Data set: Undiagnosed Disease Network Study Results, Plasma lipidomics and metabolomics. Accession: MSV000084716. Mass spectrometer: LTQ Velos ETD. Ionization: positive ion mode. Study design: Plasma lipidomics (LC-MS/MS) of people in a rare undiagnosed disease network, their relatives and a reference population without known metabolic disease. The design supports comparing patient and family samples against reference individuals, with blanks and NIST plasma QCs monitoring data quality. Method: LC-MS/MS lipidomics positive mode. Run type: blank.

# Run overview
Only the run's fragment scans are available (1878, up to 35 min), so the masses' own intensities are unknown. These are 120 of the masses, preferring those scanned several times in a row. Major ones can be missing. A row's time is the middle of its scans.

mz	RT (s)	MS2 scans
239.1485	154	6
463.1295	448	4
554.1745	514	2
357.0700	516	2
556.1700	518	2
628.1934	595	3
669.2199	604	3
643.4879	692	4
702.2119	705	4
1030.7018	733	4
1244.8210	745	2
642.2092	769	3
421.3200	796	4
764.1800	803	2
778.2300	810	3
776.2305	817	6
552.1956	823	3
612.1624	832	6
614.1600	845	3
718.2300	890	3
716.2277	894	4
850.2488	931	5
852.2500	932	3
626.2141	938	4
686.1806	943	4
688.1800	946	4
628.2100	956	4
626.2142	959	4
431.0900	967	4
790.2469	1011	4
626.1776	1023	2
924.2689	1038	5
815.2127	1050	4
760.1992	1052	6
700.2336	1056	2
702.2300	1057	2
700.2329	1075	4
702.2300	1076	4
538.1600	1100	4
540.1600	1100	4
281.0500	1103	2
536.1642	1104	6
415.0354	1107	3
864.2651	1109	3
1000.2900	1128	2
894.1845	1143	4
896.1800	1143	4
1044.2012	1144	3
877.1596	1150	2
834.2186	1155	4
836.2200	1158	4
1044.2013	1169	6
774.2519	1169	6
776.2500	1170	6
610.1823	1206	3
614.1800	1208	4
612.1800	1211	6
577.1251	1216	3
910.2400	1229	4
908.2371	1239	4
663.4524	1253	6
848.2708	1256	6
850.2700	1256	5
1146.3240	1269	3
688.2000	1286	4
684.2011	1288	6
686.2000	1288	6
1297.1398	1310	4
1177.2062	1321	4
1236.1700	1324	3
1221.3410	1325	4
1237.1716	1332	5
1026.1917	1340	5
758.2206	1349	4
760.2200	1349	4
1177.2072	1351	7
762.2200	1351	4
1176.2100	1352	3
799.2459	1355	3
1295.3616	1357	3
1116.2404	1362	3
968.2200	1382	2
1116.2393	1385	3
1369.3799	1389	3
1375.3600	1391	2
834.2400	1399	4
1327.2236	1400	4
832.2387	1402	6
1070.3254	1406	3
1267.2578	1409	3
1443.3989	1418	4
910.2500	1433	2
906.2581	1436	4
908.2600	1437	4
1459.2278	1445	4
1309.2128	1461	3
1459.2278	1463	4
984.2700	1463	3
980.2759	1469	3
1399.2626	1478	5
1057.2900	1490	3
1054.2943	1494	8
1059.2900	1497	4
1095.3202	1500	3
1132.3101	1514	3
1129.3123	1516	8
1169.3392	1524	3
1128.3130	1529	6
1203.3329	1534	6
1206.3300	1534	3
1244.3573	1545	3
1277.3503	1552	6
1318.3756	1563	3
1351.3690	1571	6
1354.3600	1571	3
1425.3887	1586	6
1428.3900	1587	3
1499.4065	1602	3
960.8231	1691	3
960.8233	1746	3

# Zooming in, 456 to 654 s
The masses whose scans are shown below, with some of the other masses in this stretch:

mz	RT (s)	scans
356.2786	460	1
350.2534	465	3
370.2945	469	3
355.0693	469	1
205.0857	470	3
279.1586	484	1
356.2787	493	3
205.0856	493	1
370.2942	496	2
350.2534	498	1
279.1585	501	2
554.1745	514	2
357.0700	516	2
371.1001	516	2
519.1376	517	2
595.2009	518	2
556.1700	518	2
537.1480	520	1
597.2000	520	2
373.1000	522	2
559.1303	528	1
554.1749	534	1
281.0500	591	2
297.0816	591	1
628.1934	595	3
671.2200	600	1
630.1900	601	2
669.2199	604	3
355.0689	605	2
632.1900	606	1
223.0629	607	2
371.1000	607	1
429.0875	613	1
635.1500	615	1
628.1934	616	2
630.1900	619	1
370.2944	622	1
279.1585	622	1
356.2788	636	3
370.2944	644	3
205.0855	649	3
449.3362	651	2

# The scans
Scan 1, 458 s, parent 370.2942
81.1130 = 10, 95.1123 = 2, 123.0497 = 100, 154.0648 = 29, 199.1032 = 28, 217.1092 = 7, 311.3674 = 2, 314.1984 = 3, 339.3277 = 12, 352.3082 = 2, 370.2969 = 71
Best ion formula, uncertain: C21H40NO4+. A better scan would help confirm this. Some main peaks are unassigned, so the spectrum may be mixed.

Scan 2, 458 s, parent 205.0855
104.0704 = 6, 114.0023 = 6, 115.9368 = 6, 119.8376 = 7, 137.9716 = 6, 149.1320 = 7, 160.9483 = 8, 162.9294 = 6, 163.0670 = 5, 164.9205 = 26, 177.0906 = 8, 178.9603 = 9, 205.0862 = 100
Best ion formula, uncertain: C12H13O3+. A better scan would help confirm this.

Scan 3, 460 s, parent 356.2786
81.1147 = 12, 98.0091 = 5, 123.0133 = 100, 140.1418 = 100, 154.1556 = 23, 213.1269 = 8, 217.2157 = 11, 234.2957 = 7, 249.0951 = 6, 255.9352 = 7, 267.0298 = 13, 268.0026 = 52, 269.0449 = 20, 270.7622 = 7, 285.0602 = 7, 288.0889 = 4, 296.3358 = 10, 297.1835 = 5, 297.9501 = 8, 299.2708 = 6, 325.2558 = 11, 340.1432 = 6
Best ion formula, uncertain: C20H38NO4+. Some main peaks are unassigned, so the spectrum may be mixed.

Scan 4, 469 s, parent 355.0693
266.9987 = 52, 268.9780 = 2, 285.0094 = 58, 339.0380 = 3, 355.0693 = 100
Reads as siloxane background ion.

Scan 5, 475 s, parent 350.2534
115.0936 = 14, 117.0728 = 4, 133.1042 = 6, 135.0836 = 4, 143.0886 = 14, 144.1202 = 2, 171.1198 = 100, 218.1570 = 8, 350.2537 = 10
Candidate ion formulas, none certain: C18H40NOS2+, score 0.08. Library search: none.

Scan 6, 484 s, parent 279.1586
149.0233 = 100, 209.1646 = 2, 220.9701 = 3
Ion C16H23O4+, likely [M+H]+ of C16H22O4; structure open.
Structure candidates for C16H22O4 [M+H]+, most likely first: 18% Octyl hydrogen phthalate, CCCCCCCCOC(=O)c1ccccc1C(=O)O | 7% Diisobutyl phthalate, CC(C)COC(=O)c1ccccc1C(=O)OCC(C)C | 6% Dibutyl phthalate, CCCCOC(=O)c1ccccc1C(=O)OCCCC | 3% 2-Methyl butyl propyl phthalate, CCCOC(=O)c1ccccc1C(=O)OCC(C)CC | 66% other
Fragment ions: 149.0233 C8H5O3+

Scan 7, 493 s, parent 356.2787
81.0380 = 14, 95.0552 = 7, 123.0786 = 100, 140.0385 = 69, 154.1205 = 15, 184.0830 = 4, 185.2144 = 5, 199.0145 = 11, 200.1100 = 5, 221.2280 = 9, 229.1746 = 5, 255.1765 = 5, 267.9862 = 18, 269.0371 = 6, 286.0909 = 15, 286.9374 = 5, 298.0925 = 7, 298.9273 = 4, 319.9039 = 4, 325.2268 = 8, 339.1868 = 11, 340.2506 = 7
Best ion formula, uncertain: C20H38NO4+. Some main peaks are unassigned, so the spectrum may be mixed.

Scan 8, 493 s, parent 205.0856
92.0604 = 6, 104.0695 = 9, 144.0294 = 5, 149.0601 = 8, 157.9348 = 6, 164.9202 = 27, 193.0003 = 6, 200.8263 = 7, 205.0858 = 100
Best ion formula, uncertain: C12H13O3+. A better scan would help confirm this.

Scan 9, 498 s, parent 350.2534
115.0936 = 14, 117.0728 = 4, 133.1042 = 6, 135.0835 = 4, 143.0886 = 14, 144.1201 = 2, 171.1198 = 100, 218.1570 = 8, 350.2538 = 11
Candidate ion formulas, none certain: C18H40NOS2+, score 0.08. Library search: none.

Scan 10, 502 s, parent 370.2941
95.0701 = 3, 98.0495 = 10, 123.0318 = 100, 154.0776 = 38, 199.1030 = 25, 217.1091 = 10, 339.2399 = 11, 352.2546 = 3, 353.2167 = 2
Best ion formula, uncertain: C21H40NO4+. A better scan would help confirm this.
Fragment ions: 123.0318 C6H5NO2+• | 154.0776 C12H10+•

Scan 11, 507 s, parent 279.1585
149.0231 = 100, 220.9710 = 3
Ion C16H23O4+, likely [M+H]+ of C16H22O4; structure open. Likely class: Benzene and substituted derivatives.
Fragment ions: 149.0231 C8H5O3+

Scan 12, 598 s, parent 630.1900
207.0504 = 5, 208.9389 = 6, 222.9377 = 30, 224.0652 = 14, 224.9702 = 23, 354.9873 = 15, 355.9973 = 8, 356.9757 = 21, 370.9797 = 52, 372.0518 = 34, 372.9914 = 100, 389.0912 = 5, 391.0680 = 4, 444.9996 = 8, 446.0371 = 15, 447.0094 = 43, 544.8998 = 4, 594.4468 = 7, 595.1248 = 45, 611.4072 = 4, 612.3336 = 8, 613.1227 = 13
Ion C29H37BrN5O6+, likely [M+H]+ of C29H36BrN5O6; structure open.
Fragment ions: 355.9973 C11H11BrN5O4+ | 356.9757 C17H10BrO4+ | 370.9797 C15H8BrN4O3+ | 372.0518 C9H19BrN5O6+ | 372.9914 C15H10BrN4O3+ | 389.0912 C24H22Br+ | 444.9996 C19H14BrN2O6+ | 446.0371 C19H17BrN3O5+

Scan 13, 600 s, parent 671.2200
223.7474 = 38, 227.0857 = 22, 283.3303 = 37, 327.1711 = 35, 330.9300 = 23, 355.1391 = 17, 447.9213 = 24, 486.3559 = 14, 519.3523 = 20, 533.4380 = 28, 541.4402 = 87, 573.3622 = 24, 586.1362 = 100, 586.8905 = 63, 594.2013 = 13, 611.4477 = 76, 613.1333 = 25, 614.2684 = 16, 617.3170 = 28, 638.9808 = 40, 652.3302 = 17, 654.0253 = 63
Best ion formula, uncertain: C31H40BrN6O6+. Another ion of the same compound would help confirm this.

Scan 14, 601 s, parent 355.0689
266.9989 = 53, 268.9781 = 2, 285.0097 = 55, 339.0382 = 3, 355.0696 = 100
Reads as siloxane background ion.

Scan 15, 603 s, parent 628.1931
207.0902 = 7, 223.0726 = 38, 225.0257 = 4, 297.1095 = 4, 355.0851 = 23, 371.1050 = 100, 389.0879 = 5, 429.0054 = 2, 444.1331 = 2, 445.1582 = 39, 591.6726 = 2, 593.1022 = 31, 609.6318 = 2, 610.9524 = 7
Reads as siloxane background ion. A better scan would help confirm this.

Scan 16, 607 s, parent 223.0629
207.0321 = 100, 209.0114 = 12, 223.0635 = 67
Reads as siloxane background ion. A better scan would help confirm this.

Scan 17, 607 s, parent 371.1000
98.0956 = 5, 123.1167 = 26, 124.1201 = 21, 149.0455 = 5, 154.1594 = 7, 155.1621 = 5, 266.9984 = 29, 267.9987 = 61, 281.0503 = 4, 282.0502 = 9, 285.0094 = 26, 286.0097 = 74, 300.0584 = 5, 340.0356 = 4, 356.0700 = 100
Reads as siloxane background ion. A better scan would help confirm this.

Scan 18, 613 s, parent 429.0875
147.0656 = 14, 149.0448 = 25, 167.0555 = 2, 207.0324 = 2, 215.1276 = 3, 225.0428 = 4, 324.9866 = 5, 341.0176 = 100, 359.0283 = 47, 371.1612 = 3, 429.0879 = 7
Reads as siloxane background ion.

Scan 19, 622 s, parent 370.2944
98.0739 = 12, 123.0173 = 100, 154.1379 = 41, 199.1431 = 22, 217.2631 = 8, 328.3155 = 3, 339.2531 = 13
Best ion formula, uncertain: C21H40NO4+. A better scan would help confirm this. Some main peaks are unassigned, so the spectrum may be mixed.

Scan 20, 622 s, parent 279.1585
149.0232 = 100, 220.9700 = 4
Ion C16H23O4+, likely [M+H]+ of C16H22O4; structure open. Likely class: Benzene and substituted derivatives.
Fragment ions: 149.0232 C8H5O3+

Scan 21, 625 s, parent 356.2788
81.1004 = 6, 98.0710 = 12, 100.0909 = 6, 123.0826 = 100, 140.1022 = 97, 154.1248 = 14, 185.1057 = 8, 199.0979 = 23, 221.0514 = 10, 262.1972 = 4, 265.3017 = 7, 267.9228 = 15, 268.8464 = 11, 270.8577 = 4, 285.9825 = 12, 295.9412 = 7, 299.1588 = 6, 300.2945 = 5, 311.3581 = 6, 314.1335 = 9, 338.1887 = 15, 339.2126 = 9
Best ion formula, uncertain: C20H38NO4+. Some main peaks are unassigned, so the spectrum may be mixed.

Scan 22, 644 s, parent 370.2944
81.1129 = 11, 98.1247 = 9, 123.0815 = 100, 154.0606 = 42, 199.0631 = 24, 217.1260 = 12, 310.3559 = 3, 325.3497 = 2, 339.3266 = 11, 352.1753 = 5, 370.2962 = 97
Best ion formula, uncertain: C21H40NO4+. A better scan would help confirm this.

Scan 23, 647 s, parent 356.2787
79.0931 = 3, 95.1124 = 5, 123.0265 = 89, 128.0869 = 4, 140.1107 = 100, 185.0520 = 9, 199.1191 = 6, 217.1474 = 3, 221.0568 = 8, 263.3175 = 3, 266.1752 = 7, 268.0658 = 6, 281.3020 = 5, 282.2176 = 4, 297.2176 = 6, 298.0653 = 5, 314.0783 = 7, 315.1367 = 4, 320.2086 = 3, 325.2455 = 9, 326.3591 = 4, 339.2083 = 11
Best ion formula, uncertain: C20H38NO4+. Some main peaks are unassigned, so the spectrum may be mixed.

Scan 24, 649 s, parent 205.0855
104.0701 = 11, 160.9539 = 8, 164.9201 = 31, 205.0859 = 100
Best ion formula, uncertain: C12H13O3+. A better scan would help confirm this.

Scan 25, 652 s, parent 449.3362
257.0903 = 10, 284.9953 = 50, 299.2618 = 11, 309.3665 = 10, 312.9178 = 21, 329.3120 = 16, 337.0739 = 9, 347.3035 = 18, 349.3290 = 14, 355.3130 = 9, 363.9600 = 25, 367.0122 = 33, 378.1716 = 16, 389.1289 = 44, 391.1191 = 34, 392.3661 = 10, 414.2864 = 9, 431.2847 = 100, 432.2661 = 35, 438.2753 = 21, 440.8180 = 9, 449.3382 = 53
Best ion formula, uncertain: C26H45N2O4+. A better scan would help confirm this. Some main peaks are unassigned, so the spectrum may be mixed.

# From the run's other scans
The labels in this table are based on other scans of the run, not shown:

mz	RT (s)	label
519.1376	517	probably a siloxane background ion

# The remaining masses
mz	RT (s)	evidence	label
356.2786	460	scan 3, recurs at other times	tentatively C20H38NO4+ (the spectrum may be mixed) (perhaps background, or a peak's tail)
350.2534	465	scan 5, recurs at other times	unlabelled (perhaps background, or a peak's tail)
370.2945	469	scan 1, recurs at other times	tentatively C21H40NO4+ (the spectrum may be mixed) (perhaps background, or a peak's tail)
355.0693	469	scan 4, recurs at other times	probably a siloxane background ion (perhaps background, or a peak's tail)
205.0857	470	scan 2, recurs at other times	tentatively C12H13O3+ (perhaps background, or a peak's tail)
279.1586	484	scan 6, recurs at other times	probably C16H22O4 [M+H]+ (perhaps background, or a peak's tail)
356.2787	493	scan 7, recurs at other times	tentatively C20H38NO4+ (the spectrum may be mixed) (perhaps background, or a peak's tail)
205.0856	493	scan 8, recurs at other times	tentatively C12H13O3+ (perhaps background, or a peak's tail)
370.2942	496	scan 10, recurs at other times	tentatively C21H40NO4+ (perhaps background, or a peak's tail)
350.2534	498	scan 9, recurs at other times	unlabelled (perhaps background, or a peak's tail)
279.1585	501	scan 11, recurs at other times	probably C16H22O4 [M+H]+ (perhaps background, or a peak's tail)
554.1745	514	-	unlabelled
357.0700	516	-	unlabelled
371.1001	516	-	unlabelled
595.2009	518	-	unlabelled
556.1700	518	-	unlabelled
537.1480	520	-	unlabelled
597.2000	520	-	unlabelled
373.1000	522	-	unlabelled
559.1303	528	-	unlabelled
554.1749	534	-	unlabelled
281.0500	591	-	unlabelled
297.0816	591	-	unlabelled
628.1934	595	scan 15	probably a siloxane background ion
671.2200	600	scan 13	tentatively C31H40BrN6O6+
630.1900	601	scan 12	probably C29H36BrN5O6 [M+H]+
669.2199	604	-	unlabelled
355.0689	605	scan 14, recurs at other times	probably a siloxane background ion (perhaps background, or a peak's tail)
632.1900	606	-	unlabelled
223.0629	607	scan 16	probably a siloxane background ion
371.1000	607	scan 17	probably a siloxane background ion
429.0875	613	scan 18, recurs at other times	probably a siloxane background ion (perhaps background, or a peak's tail)
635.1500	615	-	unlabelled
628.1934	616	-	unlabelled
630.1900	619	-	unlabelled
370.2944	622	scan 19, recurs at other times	tentatively C21H40NO4+ (the spectrum may be mixed) (perhaps background, or a peak's tail)
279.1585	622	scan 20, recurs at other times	probably C16H22O4 [M+H]+ (perhaps background, or a peak's tail)
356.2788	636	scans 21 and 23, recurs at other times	tentatively C20H38NO4+ (the spectrum may be mixed) (perhaps background, or a peak's tail)
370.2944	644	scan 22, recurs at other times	tentatively C21H40NO4+ (perhaps background, or a peak's tail)
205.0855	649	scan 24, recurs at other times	tentatively C12H13O3+ (perhaps background, or a peak's tail)
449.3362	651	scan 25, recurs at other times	tentatively C26H45N2O4+ (the spectrum may be mixed) (perhaps background, or a peak's tail)